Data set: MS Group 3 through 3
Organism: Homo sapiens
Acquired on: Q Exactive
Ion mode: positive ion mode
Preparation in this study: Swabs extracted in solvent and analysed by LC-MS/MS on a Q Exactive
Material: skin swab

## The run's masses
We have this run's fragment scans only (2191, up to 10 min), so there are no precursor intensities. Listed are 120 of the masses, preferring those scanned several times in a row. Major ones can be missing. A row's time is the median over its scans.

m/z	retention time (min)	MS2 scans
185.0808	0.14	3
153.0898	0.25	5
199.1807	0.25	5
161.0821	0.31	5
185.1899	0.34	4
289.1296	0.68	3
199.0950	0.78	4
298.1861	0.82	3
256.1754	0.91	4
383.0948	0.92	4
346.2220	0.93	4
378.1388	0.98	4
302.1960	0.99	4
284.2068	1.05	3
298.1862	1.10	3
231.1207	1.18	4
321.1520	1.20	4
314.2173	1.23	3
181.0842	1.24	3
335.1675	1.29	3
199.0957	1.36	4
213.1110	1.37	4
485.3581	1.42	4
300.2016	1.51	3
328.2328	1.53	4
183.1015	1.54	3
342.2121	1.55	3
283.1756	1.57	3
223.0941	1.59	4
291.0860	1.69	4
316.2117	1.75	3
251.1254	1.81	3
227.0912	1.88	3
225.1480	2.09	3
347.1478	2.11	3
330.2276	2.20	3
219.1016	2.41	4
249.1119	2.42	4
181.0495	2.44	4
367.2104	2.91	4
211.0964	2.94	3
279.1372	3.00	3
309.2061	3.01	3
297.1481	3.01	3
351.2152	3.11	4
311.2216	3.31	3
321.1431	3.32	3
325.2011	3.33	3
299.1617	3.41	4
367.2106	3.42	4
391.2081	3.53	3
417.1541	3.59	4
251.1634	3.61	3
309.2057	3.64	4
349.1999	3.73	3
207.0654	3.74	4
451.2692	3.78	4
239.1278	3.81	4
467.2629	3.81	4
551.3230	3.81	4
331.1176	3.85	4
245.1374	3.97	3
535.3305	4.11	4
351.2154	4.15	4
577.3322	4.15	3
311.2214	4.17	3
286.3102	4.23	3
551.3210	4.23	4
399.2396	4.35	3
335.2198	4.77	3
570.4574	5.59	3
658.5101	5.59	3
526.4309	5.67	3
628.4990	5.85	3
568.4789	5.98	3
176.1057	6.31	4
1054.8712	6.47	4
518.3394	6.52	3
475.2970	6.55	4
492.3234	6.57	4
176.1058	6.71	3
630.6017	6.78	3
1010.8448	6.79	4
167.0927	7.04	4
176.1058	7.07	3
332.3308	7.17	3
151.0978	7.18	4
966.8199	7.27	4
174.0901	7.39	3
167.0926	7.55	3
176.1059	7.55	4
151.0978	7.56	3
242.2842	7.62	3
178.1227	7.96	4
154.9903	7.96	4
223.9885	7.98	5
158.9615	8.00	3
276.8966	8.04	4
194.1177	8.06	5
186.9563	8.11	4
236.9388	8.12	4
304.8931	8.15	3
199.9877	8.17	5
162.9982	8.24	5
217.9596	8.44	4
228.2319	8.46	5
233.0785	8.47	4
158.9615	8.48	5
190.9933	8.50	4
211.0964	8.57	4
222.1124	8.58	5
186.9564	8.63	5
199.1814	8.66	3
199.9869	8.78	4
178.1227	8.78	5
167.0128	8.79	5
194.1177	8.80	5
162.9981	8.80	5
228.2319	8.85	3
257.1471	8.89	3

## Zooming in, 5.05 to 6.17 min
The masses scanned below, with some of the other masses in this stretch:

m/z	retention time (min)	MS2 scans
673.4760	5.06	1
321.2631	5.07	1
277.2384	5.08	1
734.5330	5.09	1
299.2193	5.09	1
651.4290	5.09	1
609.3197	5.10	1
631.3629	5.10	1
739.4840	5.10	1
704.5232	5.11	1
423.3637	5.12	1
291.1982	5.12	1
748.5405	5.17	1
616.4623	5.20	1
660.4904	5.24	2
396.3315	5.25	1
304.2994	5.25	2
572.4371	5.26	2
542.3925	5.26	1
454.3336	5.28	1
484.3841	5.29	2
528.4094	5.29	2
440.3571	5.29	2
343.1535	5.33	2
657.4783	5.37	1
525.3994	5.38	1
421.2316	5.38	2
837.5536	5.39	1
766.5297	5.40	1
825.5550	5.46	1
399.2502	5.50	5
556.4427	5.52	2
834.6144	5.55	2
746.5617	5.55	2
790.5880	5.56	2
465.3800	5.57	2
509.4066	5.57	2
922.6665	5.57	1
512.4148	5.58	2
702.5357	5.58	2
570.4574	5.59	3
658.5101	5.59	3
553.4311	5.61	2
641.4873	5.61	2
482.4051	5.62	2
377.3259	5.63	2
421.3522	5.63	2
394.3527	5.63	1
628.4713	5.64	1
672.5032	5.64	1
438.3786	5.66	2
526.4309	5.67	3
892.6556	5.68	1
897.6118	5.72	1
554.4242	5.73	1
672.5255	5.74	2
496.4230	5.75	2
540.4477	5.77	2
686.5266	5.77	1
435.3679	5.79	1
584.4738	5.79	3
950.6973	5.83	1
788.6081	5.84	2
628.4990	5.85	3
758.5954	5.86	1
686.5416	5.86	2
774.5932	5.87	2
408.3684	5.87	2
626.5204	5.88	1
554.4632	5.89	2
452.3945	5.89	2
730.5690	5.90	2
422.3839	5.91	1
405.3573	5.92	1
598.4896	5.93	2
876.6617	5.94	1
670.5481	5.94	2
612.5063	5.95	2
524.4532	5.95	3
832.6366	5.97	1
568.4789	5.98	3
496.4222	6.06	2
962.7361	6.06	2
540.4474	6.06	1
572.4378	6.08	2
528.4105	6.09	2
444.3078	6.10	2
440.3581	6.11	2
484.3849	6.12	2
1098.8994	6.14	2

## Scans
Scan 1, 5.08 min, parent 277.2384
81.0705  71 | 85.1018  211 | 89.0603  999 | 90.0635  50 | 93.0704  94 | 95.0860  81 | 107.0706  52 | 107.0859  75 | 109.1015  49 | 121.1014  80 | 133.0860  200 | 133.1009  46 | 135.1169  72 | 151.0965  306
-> [M+H]+ of C15H32O4; best candidate, uncertain: 2-[2-(2-nonoxyethoxy)ethoxy]ethanol, CCCCCCCCCOCCOCCOCCO. Confidence 0.64.
Peak assignments:
151.0965: C6H15O4+
135.1169: C10H15+
121.1014: C9H13+
109.1015: C8H13+
107.0859: C8H11+
107.0706: C4H11O3+
95.0860: C7H11+
93.0704: C7H9+
85.1018: C6H13+
81.0705: C6H9+
Candidates for C15H32O4 [M+H]+, with the chance of each:
2-[2-(2-nonoxyethoxy)ethoxy]ethanol, CCCCCCCCCOCCOCCOCCO, p=0.64
other, p=0.36

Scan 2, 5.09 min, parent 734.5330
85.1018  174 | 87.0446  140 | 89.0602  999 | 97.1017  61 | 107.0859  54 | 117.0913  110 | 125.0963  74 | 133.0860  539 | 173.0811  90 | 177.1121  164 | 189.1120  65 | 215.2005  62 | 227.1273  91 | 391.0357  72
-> Candidate ion formulas, none certain: C39H77NO9P+ 0.76. Top candidate: [M+H]+ of C39H76NO9P. Assuming C39H77NO9P+: assigned ions: 227.1273 C12H19O4+, 215.2005 C13H27O2+, 189.1120 C9H17O4+, 173.0811 C8H13O4+, 125.0963 C8H13O+, 117.0913 C6H13O2+, 107.0859 C8H11+, 97.1017 C7H13+, 87.0446 C4H7O2+, 85.1018 C6H13+. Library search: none.

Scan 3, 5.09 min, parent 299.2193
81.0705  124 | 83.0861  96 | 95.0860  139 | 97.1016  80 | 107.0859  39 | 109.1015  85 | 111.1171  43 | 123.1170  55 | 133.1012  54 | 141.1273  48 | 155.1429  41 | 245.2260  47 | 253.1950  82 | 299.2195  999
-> Comes out with scan 1, and together they fit one molecule, C15H32O4, as [M+H]+ there and [M+Na]+ here. [M+Na]+ of C15H32O4; best candidate, uncertain: 2-[2-(2-nonoxyethoxy)ethoxy]ethanol, CCCCCCCCCOCCOCCOCCO. This ion alone may not settle the call. Confidence 0.59.
Peak assignments:
299.2195: precursor
155.1429: C10H19O+
141.1273: C9H17O+
123.1170: C9H15+
111.1171: C8H15+
109.1015: C8H13+
107.0859: C8H11+
97.1016: C7H13+
95.0860: C7H11+
83.0861: C6H11+
81.0705: C6H9+

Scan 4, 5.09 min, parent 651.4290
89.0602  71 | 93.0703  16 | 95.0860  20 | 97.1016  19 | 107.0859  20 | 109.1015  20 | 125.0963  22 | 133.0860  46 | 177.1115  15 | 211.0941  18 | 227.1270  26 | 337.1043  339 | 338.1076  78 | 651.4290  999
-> Ion formula C31H64NaO12+; adduct and structure open. This ion alone may not settle the call.

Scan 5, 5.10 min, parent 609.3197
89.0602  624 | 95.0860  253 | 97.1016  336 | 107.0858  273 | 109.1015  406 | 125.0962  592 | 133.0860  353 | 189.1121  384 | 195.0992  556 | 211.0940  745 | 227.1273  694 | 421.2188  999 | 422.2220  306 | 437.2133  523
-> By mass alone: 125.0962 C8H13O+, 109.1015 C8H13+, 107.0858 C8H11+, 97.1016 C7H13+, 95.0860 C7H11+, 89.0602 C4H9O2+. Often a marker: 89.0602 (polyethylene glycol unit); isomers are possible. Formula: undetermined. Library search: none.

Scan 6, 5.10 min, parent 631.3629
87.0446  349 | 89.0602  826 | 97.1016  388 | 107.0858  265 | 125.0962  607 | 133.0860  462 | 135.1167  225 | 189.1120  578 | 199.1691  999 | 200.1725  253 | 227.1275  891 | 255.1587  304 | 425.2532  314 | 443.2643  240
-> By mass alone: 135.1167 C10H15+, 125.0962 C8H13O+, 107.0858 C8H11+, 97.1016 C7H13+, 89.0602 C4H9O2+, 87.0446 C4H7O2+. Often a marker: 89.0602 (polyethylene glycol unit); isomers are possible. Formula: undetermined. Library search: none.

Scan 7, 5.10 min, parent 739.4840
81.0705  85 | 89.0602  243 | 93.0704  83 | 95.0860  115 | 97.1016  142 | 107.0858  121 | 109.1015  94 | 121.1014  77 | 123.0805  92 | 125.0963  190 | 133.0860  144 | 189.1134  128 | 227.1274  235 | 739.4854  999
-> Ion formula probably C35H72NaO14+. This ion alone may not settle the call. Confidence 0.63.
Peak assignments:
739.4854: precursor
227.1274: C12H19O4+
125.0963: C8H13O+
123.0805: C8H11O+
121.1014: C9H13+
109.1015: C8H13+
107.0858: C8H11+
97.1016: C7H13+
95.0860: C7H11+
93.0704: C7H9+
89.0602: C4H9O2+
81.0705: C6H9+

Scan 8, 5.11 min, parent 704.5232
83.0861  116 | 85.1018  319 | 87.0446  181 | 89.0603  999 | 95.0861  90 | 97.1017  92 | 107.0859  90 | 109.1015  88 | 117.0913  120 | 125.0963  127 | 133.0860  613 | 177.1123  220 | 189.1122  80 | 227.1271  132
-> Candidate ion formulas, none certain: C38H75NO8P+ 0.64. Top candidate: [M+H]+ of C38H74NO8P. Assuming C38H75NO8P+: assigned ions: 227.1271 C12H19O4+, 189.1122 C9H17O4+, 125.0963 C8H13O+, 117.0913 C6H13O2+, 109.1015 C8H13+, 107.0859 C8H11+, 97.1017 C7H13+, 95.0861 C7H11+, 87.0446 C4H7O2+, 85.1018 C6H13+, 83.0861 C6H11+. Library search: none.

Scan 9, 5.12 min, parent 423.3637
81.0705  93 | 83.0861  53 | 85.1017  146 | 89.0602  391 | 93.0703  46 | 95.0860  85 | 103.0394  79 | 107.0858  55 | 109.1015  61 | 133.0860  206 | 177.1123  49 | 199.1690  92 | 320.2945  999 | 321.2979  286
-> By mass alone: 109.1015 C8H13+, 107.0858 C8H11+, 103.0394 C4H7O3+, 95.0860 C7H11+, 89.0602 C4H9O2+, 85.1017 C6H13+, 83.0861 C6H11+, 81.0705 C6H9+. Often a marker: 89.0602 (polyethylene glycol unit); isomers are possible. Formula: undetermined. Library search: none.

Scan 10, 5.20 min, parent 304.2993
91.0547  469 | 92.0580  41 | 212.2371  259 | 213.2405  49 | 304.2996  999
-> [M]+ of C21H38N: Benzododecinium, CCCCCCCCCCCC[N+](C)(C)Cc1ccccc1, or an isomer much like it. Confidence 0.97. Class: Benzene and substituted derivatives.
Peak assignments:
304.2996: precursor
212.2371: C14H30N+
91.0547: C7H7+

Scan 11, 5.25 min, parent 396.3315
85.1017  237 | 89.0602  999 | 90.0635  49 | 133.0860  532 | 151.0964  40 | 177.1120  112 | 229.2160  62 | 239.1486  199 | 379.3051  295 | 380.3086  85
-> [M+NH4]+ of C20H42O6; a weak lead is 2-[2-[2-[2-(2-decoxyethoxy)ethoxy]ethoxy]ethoxy]ethanol, CCCCCCCCCCOCCOCCOCCOCCOCCO or something close to it. Confidence 0.51. Class: Organooxygen compounds.
Peak assignments:
379.3051: C20H43O6+
239.1486: C10H23O6+
177.1120: C8H17O4+
151.0964: C6H15O4+
89.0602: C4H9O2+
85.1017: C6H13+

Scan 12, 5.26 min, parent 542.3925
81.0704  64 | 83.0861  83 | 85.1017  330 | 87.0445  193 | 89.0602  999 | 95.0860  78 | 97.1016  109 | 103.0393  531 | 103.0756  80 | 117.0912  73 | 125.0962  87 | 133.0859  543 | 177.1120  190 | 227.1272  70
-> [M+NH4]+ of C26H52O10; a weak lead is CCCCCCCCCCOCCOCCOCCOCCOCCOCCOCCOCC(=O)O or something close to it. Confidence 0.58.
Peak assignments:
227.1272: C12H19O4+
177.1120: C8H17O4+
125.0962: C8H13O+
117.0912: C6H13O2+
103.0756: C5H11O2+
103.0393: C4H7O3+
97.1016: C7H13+
95.0860: C7H11+
89.0602: C4H9O2+
87.0445: C4H7O2+
85.1017: C6H13+
83.0861: C6H11+
81.0704: C6H9+

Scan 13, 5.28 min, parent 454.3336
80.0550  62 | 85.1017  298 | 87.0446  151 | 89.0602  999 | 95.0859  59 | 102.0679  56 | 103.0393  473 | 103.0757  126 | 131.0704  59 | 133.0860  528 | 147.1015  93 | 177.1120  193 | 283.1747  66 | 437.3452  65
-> By mass alone: 131.0704 C6H11O3+, 103.0757 C5H11O2+, 103.0393 C4H7O3+, 95.0859 C7H11+, 89.0602 C4H9O2+, 87.0446 C4H7O2+, 85.1017 C6H13+. Often a marker: 89.0602 (polyethylene glycol unit); isomers are possible. Formula: undetermined. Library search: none.

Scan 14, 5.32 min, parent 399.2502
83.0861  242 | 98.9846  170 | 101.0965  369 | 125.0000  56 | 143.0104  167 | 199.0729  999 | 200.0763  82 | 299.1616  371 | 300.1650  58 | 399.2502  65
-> [M+H]+ of Tri(butoxyethyl)phosphate (C18H39O7P); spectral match. CCCCOCCOP(=O)(OCCOCCCC)OCCOCCCC. Class: Organic phosphoric acids and derivatives.
Peak assignments:
399.2502: precursor
299.1616: C12H28O6P+ from *OP(=O)(OCCOCCCC)OCCOCCCC
199.0729: C6H16O5P+
143.0104: C2H8O5P+
125.0000: C2H6O4P+
101.0965: C6H13O+ from *CCOCCCC
98.9846: H4O4P+
83.0861: C6H11+

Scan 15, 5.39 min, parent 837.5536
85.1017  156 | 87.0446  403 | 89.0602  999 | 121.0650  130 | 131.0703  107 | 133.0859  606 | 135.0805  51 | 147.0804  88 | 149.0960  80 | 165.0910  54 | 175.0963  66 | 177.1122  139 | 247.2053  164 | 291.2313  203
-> [M+H]+ of C43H80O15; a weak lead is CCCCCCCCCc1ccc(OCCOCCOCCOCCOCCOCCOCCOCCOCCOCCOCCOCCOCCOCCO)cc1 or something close to it. Confidence 0.51. Class: Phenol ethers.
Peak assignments:
291.2313: C19H31O2+
247.2053: C17H27O+
177.1122: C8H17O4+
175.0963: C8H15O4+
165.0910: C10H13O2+
149.0960: C10H13O+
147.0804: C10H11O+
135.0805: C9H11O+
131.0703: C6H11O3+
121.0650: C8H9O+
89.0602: C4H9O2+
87.0446: C4H7O2+
85.1017: C6H13+
Candidates for C43H80O15 [M+H]+, with the chance of each:
CCCCCCCCCc1ccc(OCCOCCOCCOCCOCCOCCOCCOCCOCCOCCOCCOCCOCCOCCO)cc1, p=0.42
CCC(C)CCC(CC)c1ccc(OCCOCCOCCOCCOCCOCCOCCOCCOCCOCCOCCOCCOCCOCCO)cc1, p=0.03
other, p=0.55

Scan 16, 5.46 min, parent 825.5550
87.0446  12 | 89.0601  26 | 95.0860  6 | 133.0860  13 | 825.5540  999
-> C40H82NaO15+; most likely C40H82O15 as [M+Na]+. No structure assigned. Confidence 0.84. Class: Organooxygen compounds. This ion alone may not settle the call.
Peak assignments:
825.5540: precursor
95.0860: C7H11+
89.0601: C4H9O2+
87.0446: C4H7O2+

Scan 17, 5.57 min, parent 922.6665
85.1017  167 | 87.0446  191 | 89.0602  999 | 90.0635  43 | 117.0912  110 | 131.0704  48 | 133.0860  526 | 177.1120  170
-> C45H96NO17+; most likely C45H92O17 as [M+NH4]+. No structure assigned. Confidence 0.86. Class: Organooxygen compounds.
Peak assignments:
177.1120: C8H17O4+
131.0704: C6H11O3+
117.0912: C6H13O2+
89.0602: C4H9O2+
87.0446: C4H7O2+
85.1017: C6H13+
Candidates for C45H92O17 [M+NH4]+, with the chance of each:
CCCCCCCCCCCCCOCCOCCOCCOCCOCCOCCOCCOCCOCCOCCOCCOCCOCCOCCOCCOCCO, p=0.41
CC(C)CCCCCCCCCCOCCOCCOCCOCCOCCOCCOCCOCCOCCOCCOCCOCCOCCOCCOCCOCCO, p=0.03
other, p=0.56

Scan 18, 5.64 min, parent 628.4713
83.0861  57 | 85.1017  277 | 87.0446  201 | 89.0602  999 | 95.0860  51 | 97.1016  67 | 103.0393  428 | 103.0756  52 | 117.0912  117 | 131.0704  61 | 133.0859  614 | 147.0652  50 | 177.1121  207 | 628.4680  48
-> By mass alone: 131.0704 C6H11O3+, 117.0912 C6H13O2+, 103.0756 C5H11O2+, 103.0393 C4H7O3+, 97.1016 C7H13+, 95.0860 C7H11+, 89.0602 C4H9O2+, 87.0446 C4H7O2+, 85.1017 C6H13+, 83.0861 C6H11+. Often a marker: 89.0602 (polyethylene glycol unit); isomers are possible. Formula: undetermined. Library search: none.

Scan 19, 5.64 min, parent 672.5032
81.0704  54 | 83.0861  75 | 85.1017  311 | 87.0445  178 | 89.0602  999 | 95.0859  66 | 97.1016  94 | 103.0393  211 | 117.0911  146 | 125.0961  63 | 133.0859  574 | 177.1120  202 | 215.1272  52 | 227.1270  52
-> Candidate ion formulas, none certain: C37H70NO9+ 0.65. Assuming C37H70NO9+: assigned ions: 227.1270 C12H19O4+, 215.1272 C11H19O4+, 125.0961 C8H13O+, 117.0911 C6H13O2+, 103.0393 C4H7O3+, 97.1016 C7H13+, 95.0859 C7H11+, 87.0445 C4H7O2+, 85.1017 C6H13+, 83.0861 C6H11+, 81.0704 C6H9+. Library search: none.

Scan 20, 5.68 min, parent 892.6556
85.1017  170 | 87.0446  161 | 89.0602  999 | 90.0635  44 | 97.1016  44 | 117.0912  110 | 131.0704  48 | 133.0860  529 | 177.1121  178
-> [M+NH4]+ of C44H90O16; a weak lead is CCCCCCCCCCCCCCOCCOCCOCCOCCOCCOCCOCCOCCOCCOCCOCCOCCOCCOCCOCCO or something close to it. Confidence 0.52.
Peak assignments:
177.1121: C8H17O4+
131.0704: C6H11O3+
117.0912: C6H13O2+
97.1016: C7H13+
89.0602: C4H9O2+
87.0446: C4H7O2+
85.1017: C6H13+
Candidates for C44H90O16 [M+NH4]+, with the chance of each:
CCCCCCCCCCCCCCOCCOCCOCCOCCOCCOCCOCCOCCOCCOCCOCCOCCOCCOCCOCCO, p=0.33
other, p=0.67

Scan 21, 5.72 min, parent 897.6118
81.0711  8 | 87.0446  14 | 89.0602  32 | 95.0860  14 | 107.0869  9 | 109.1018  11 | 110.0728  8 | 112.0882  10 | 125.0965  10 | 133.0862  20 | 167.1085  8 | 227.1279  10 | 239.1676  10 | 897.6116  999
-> Appears at about the same time as scan 20, and the two masses fit one molecule, C44H90O16, as [M+NH4]+ there and [M+Na]+ here. [M+Na]+ of C44H90O16; a weak lead is CCCCCCCCCCCCCCOCCOCCOCCOCCOCCOCCOCCOCCOCCOCCOCCOCCOCCOCCOCCO or something close to it. This ion alone may not settle the call. Confidence 0.51.
Peak assignments:
897.6116: precursor
227.1279: C12H19O4+
125.0965: C8H13O+
109.1018: C8H13+
95.0860: C7H11+
89.0602: C4H9O2+
87.0446: C4H7O2+

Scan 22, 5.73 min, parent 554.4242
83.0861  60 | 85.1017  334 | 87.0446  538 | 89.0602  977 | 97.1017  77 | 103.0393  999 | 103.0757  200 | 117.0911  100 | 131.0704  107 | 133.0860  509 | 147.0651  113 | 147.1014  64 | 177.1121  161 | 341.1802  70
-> C28H60NO9+; most likely C28H56O9 as [M+NH4]+. No structure assigned. Confidence 0.79.
Peak assignments:
341.1802: C14H29O9+
177.1121: C8H17O4+
147.1014: C7H15O3+
147.0651: C6H11O4+
131.0704: C6H11O3+
117.0911: C6H13O2+
103.0757: C5H11O2+
103.0393: C4H7O3+
97.1017: C7H13+
89.0602: C4H9O2+
87.0446: C4H7O2+
85.1017: C6H13+
83.0861: C6H11+
Candidates for C28H56O9 [M+NH4]+, with the chance of each:
CCCCCCCCCCCCCCOCCOCCOCCOCCOCCOCCOCC(=O)O, p=0.36
CCCCCCCCCCCCC(C)OCCOCCOCCOCCOCCOCCOCC(=O)O, p=0.10
other, p=0.54

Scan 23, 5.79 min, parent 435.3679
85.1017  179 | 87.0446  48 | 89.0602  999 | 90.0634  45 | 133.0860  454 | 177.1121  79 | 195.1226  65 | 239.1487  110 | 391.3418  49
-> [M+H]+ of C24H50O6; a weak lead is CCCCCCCCCCCCCCOCCOCCOCCOCCOCCO or something close to it. Confidence 0.57. Class: Organooxygen compounds.
Peak assignments:
391.3418: C22H47O5+
239.1487: C10H23O6+
195.1226: C8H19O5+
87.0446: C4H7O2+
85.1017: C6H13+

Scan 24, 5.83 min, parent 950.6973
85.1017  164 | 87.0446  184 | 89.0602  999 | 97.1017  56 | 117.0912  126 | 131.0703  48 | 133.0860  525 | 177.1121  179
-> C47H100NO17+; most likely C47H96O17 as [M+NH4]+. No structure assigned. Confidence 0.96. Class: Organooxygen compounds.
Peak assignments:
177.1121: C8H17O4+
131.0703: C6H11O3+
117.0912: C6H13O2+
97.1017: C7H13+
89.0602: C4H9O2+
87.0446: C4H7O2+
85.1017: C6H13+
Candidates for C47H96O17 [M+NH4]+, with the chance of each:
CCCCCCCCCCCCCCCOCCOCCOCCOCCOCCOCCOCCOCCOCCOCCOCCOCCOCCOCCOCCOCCO, p=0.29
other, p=0.71

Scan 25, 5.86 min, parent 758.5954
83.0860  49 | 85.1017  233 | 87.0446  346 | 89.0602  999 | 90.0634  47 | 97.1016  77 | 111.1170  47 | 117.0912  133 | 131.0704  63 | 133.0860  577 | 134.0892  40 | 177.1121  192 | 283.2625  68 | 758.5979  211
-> C39H84NO12+; most likely C39H80O12 as [M+NH4]+. No structure assigned. Confidence 0.96. Class: Organooxygen compounds.
Peak assignments:
758.5979: precursor
283.2625: C18H35O2+
177.1121: C8H17O4+
131.0704: C6H11O3+
117.0912: C6H13O2+
111.1170: C8H15+
97.1016: C7H13+
89.0602: C4H9O2+
87.0446: C4H7O2+
85.1017: C6H13+
83.0860: C6H11+
Candidates for C39H80O12 [M+NH4]+, with the chance of each:
CCCCCCCCCCCCOCC(C)OCC(C)OCC(C)OCC(C)OCC(C)OCCOCCOCCOCCOCCOCCO, p=0.08
CCCCCCCCCCCCCCCCCOCCOCCOCCOCCOCCOCCOCCOCCOCCOCCOCCO, p=0.04
other, p=0.88

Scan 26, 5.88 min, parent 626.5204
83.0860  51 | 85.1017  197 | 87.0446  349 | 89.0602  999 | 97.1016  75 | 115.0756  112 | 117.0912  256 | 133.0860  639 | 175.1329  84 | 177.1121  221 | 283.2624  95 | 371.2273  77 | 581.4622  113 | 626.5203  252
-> C33H72NO9+; most likely C33H68O9 as [M+NH4]+. No structure assigned. Confidence 0.98. Class: Organooxygen compounds.
Peak assignments:
626.5203: precursor
581.4622: C31H65O9+
371.2273: C16H35O9+
283.2624: C18H35O2+
175.1329: C9H19O3+
117.0912: C6H13O2+
115.0756: C6H11O2+
97.1016: C7H13+
87.0446: C4H7O2+
85.1017: C6H13+
83.0860: C6H11+
Candidates for C33H68O9 [M+NH4]+, with the chance of each:
CCCCCCCCCCCCCCCCCOCCOCCOCCOCCOCCOCCOCCOCCO, p=0.44
CCCCCCCCCCCCCCCOCCOCCOCCOCCOCCOCCOCCOCCOCC, p=0.03
other, p=0.53

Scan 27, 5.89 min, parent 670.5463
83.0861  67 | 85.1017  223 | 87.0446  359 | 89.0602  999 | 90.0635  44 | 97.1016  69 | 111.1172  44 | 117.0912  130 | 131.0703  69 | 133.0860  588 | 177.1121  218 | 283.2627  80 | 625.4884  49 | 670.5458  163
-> C35H76NO10+; most likely C35H72O10 as [M+NH4]+. No structure assigned. Confidence 0.97. Class: Organooxygen compounds.
Peak assignments:
670.5458: precursor
625.4884: C33H69O10+
283.2627: C18H35O2+
131.0703: C6H11O3+
117.0912: C6H13O2+
111.1172: C8H15+
97.1016: C7H13+
87.0446: C4H7O2+
85.1017: C6H13+
83.0861: C6H11+
Candidates for C35H72O10 [M+NH4]+, with the chance of each:
CCCCCCCCCCCCCCCCCOCCOCCOCCOCCOCCOCCOCCOCCOCCO, p=0.43
CCCCCCCCCCCCCCCOCCOCCOCCOCCOCCOCCOCCOCCOCCOCC, p=0.05
other, p=0.52

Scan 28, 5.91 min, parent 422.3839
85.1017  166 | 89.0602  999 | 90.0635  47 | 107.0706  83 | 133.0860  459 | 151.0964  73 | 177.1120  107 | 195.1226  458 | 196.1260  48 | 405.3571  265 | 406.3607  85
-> [M+NH4]+ of C23H48O5; a weak lead is 2-[2-[2-(2-pentadecoxyethoxy)ethoxy]ethoxy]ethanol, CCCCCCCCCCCCCCCOCCOCCOCCOCCO or something close to it. Confidence 0.53. Class: Organooxygen compounds.
Peak assignments:
405.3571: C23H49O5+
195.1226: C8H19O5+
151.0964: C6H15O4+
107.0706: C4H11O3+
85.1017: C6H13+

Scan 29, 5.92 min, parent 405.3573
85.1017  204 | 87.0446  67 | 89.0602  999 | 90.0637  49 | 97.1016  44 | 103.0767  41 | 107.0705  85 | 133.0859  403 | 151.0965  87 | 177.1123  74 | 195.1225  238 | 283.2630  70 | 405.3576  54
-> Elutes with scan 28, and together they fit one molecule, C23H48O5, as [M+NH4]+ there and [M+H]+ here. That would make the ion C23H49O5+.
Peak assignments:
405.3576: precursor
195.1225: C8H19O5+
151.0965: C6H15O4+
107.0705: C4H11O3+
97.1016: C7H13+
87.0446: C4H7O2+
85.1017: C6H13+
Candidates for C23H48O5 [M+H]+, with the chance of each:
2-[2-[2-(2-pentadecoxyethoxy)ethoxy]ethoxy]ethanol, CCCCCCCCCCCCCCCOCCOCCOCCOCCO, p=0.39
CC(C)CCCC(C)CCCC(C)CCOCCOCCOCCOCCO, p=0.08
other, p=0.53

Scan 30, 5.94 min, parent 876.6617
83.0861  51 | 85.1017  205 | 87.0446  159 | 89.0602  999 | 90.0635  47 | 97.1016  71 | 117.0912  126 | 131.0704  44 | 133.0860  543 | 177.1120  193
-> C44H94NO15+; most likely C44H90O15 as [M+NH4]+. No structure assigned. Confidence 0.96. Class: Organooxygen compounds.
Peak assignments:
177.1120: C8H17O4+
131.0704: C6H11O3+
117.0912: C6H13O2+
97.1016: C7H13+
89.0602: C4H9O2+
87.0446: C4H7O2+
85.1017: C6H13+
83.0861: C6H11+
Candidates for C44H90O15 [M+NH4]+, with the chance of each:
CCCCCCCCCCCCCCCCOCCOCCOCCOCCOCCOCCOCCOCCOCCOCCOCCOCCOCCOCCO, p=0.43
other, p=0.57

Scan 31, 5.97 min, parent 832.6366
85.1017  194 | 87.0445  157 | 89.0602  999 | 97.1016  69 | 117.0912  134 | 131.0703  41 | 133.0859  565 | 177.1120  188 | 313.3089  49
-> C42H90NO14+; most likely C42H86O14 as [M+NH4]+. No structure assigned. Confidence 0.96. Class: Organooxygen compounds.
Peak assignments:
313.3089: C20H41O2+
177.1120: C8H17O4+
131.0703: C6H11O3+
117.0912: C6H13O2+
97.1016: C7H13+
89.0602: C4H9O2+
87.0445: C4H7O2+
85.1017: C6H13+

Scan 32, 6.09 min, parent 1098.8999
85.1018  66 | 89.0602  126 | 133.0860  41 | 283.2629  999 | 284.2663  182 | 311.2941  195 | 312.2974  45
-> By mass alone: 89.0602 C4H9O2+, 85.1018 C6H13+. Formula: undetermined. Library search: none.

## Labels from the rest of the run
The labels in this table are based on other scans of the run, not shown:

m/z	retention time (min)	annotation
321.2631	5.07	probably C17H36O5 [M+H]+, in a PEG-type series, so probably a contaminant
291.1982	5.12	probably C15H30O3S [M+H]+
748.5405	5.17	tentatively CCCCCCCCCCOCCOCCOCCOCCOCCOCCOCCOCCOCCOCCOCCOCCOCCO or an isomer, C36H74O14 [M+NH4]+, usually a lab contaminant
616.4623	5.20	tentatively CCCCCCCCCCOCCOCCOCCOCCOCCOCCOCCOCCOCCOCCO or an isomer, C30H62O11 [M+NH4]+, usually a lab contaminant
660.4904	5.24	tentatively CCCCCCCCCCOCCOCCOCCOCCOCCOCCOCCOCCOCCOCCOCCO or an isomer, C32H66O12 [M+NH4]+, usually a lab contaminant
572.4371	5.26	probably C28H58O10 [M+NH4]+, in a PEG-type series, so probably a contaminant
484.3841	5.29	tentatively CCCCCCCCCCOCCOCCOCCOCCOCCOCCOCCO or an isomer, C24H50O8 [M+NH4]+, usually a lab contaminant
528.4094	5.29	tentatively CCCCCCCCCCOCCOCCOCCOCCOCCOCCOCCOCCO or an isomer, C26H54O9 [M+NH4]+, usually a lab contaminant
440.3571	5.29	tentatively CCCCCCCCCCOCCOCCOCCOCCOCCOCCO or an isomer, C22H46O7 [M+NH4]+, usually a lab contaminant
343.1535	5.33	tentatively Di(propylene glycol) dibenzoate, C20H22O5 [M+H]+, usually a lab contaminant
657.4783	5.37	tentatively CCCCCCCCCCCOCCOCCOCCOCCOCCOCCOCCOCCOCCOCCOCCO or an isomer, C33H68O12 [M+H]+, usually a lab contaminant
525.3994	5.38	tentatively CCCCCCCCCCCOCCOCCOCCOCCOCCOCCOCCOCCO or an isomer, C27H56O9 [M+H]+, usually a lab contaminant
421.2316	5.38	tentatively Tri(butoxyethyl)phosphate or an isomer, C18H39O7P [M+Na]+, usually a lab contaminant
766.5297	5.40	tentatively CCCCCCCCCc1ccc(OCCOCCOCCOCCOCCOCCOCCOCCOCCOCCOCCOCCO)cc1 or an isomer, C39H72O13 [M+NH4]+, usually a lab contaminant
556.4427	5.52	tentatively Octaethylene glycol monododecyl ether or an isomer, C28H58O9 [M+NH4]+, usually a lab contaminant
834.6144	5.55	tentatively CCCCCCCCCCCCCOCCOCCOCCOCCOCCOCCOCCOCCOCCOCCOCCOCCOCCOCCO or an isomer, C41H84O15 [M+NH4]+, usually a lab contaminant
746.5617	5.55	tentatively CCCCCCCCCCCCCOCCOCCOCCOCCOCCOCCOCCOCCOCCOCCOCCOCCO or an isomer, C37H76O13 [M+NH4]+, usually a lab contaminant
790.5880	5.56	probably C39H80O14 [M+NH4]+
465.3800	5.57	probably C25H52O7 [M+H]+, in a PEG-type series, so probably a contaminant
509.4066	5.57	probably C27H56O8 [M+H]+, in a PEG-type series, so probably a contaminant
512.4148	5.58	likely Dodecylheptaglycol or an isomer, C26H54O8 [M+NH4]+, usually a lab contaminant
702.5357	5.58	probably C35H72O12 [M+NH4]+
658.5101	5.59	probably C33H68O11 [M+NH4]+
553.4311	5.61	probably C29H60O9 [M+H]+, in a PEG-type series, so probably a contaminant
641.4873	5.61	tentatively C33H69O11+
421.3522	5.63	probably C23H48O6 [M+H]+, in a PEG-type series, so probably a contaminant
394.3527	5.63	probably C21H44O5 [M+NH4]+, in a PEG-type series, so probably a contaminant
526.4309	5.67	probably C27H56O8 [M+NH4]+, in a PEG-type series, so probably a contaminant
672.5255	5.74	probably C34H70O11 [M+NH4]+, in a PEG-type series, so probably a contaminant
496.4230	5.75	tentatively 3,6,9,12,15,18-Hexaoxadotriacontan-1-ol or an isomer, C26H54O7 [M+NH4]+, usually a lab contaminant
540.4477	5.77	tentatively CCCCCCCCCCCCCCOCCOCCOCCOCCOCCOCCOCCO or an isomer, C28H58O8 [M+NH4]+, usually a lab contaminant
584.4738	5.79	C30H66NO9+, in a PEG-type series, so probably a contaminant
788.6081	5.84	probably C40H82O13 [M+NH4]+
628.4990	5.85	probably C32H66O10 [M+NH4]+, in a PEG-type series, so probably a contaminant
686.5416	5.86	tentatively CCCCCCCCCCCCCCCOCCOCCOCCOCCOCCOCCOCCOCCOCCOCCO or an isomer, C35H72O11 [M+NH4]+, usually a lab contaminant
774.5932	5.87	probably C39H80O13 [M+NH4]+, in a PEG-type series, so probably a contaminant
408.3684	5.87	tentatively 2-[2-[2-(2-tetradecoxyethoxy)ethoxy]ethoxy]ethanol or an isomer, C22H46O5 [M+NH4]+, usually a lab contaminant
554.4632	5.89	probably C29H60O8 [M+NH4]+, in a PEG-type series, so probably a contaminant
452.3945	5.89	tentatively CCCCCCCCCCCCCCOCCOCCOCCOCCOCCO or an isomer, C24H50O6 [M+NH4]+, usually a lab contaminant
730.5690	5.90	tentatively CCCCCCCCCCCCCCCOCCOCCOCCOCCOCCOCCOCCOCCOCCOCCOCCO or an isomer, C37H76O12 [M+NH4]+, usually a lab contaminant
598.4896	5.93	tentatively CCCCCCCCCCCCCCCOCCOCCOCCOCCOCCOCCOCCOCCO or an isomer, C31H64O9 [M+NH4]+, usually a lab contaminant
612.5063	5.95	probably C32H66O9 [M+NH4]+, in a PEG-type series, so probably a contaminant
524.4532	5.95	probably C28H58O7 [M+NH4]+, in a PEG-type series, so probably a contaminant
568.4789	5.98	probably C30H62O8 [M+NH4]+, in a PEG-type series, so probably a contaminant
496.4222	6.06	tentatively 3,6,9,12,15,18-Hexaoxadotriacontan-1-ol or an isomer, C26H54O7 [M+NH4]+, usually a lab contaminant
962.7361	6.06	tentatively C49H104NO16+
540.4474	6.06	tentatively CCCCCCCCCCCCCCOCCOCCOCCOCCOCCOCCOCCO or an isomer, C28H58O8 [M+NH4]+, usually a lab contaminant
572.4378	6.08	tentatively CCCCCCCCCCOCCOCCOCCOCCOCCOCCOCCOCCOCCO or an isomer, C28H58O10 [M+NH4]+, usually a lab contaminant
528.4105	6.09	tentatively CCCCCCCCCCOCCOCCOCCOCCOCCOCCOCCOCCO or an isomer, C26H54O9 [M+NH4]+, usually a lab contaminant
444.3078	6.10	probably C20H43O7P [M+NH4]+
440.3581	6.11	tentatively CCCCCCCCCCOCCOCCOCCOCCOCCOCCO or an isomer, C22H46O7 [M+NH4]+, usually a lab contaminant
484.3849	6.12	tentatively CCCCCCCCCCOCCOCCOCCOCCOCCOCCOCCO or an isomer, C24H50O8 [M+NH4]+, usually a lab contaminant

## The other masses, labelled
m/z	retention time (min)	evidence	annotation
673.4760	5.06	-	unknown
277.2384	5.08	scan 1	tentatively 2-[2-(2-nonoxyethoxy)ethoxy]ethanol, C15H32O4 [M+H]+, usually a lab contaminant
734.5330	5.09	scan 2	unknown
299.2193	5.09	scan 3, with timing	probably [M+Na]+ of the molecule that gives 277.2384 (tentatively 2-[2-(2-nonoxyethoxy)ethoxy]ethanol), usually a lab contaminant
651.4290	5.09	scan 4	probably C31H64NaO12+
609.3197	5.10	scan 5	unknown
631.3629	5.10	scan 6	unknown
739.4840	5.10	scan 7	tentatively C35H72NaO14+
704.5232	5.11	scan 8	unknown
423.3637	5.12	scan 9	unknown
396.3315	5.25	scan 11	tentatively 2-[2-[2-[2-(2-decoxyethoxy)ethoxy]ethoxy]ethoxy]ethanol or an isomer, C20H42O6 [M+NH4]+, usually a lab contaminant
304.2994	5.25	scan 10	Benzododecinium or an isomer, C21H38N [M]+, usually a lab contaminant
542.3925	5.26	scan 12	tentatively CCCCCCCCCCOCCOCCOCCOCCOCCOCCOCCOCC(=O)O or an isomer, C26H52O10 [M+NH4]+, usually a lab contaminant
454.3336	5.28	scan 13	unknown
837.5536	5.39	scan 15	tentatively CCCCCCCCCc1ccc(OCCOCCOCCOCCOCCOCCOCCOCCOCCOCCOCCOCCOCCOCCO)cc1 or an isomer, C43H80O15 [M+H]+, usually a lab contaminant
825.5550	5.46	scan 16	probably C40H82O15 [M+Na]+
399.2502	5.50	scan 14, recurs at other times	putatively Tri(butoxyethyl)phosphate, C18H39O7P [M+H]+, usually a lab contaminant (perhaps background, or a peak's tail)
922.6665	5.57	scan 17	probably C45H92O17 [M+NH4]+
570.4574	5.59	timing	probably [M+NH4]+ of the molecule that gives 553.4311 (C29H60O9), in a PEG-type series, so probably a contaminant
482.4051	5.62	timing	probably [M+NH4]+ of the molecule that gives 465.3800 (C25H52O7), in a PEG-type series, so probably a contaminant
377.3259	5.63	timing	probably [M+H]+ of the molecule that gives 394.3527 (C21H44O5), in a PEG-type series, so probably a contaminant
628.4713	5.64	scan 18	unknown
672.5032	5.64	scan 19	unknown
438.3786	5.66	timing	probably [M+NH4]+ of the molecule that gives 421.3522 (C23H48O6), in a PEG-type series, so probably a contaminant
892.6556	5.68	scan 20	tentatively CCCCCCCCCCCCCCOCCOCCOCCOCCOCCOCCOCCOCCOCCOCCOCCOCCOCCOCCOCCO or an isomer, C44H90O16 [M+NH4]+, usually a lab contaminant
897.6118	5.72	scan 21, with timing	probably [M+Na]+ of the molecule that gives 892.6556 (C44H90O16), usually a lab contaminant
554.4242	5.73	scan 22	probably C28H56O9 [M+NH4]+
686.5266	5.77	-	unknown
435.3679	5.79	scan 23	tentatively CCCCCCCCCCCCCCOCCOCCOCCOCCOCCO or an isomer, C24H50O6 [M+H]+, usually a lab contaminant
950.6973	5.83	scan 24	probably C47H96O17 [M+NH4]+, in a PEG-type series, so probably a contaminant
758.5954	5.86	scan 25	probably C39H80O12 [M+NH4]+
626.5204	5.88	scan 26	probably C33H68O9 [M+NH4]+
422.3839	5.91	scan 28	tentatively 2-[2-[2-(2-pentadecoxyethoxy)ethoxy]ethoxy]ethanol or an isomer, C23H48O5 [M+NH4]+, usually a lab contaminant
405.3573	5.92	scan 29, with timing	probably [M+H]+ of the molecule that gives 422.3839 (C23H48O5), usually a lab contaminant
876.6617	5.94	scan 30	probably C44H90O15 [M+NH4]+
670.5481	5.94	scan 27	probably C35H72O10 [M+NH4]+
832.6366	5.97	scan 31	probably C42H86O14 [M+NH4]+
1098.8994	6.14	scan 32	unknown

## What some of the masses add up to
- At 5.08 min, 2 masses probably come from one molecule, tentatively 2-[2-(2-nonoxyethoxy)ethoxy]ethanol (C15H32O4), usually a lab contaminant: 277.2384 [M+H]+ and 299.2193 [M+Na]+.
- At 5.57 min, 2 masses probably come from one molecule, C25H52O7, in a PEG-type series, so probably a contaminant: 465.3800 [M+H]+ and 482.4051 [M+NH4]+.
- At 5.61 min, 2 masses probably come from one molecule, C29H60O9, in a PEG-type series, so probably a contaminant: 553.4311 [M+H]+ and 570.4574 [M+NH4]+.
- At 5.63 min, 2 masses probably come from one molecule, C23H48O6, in a PEG-type series, so probably a contaminant: 421.3522 [M+H]+ and 438.3786 [M+NH4]+.
- At 5.63 min, 2 masses probably come from one molecule, C21H44O5, in a PEG-type series, so probably a contaminant: 394.3527 [M+NH4]+ and 377.3259 [M+H]+.
- At 5.68 min, 2 masses probably come from one molecule, tentatively CCCCCCCCCCCCCCOCCOCCOCCOCCOCCOCCOCCOCCOCCOCCOCCOCCOCCOCCOCCO or an isomer (C44H90O16), usually a lab contaminant: 892.6556 [M+NH4]+ and 897.6118 [M+Na]+.
- At 5.91 min, 2 masses probably come from one molecule, tentatively 2-[2-[2-(2-pentadecoxyethoxy)ethoxy]ethoxy]ethanol or an isomer (C23H48O5), usually a lab contaminant: 422.3839 [M+NH4]+ and 405.3573 [M+H]+.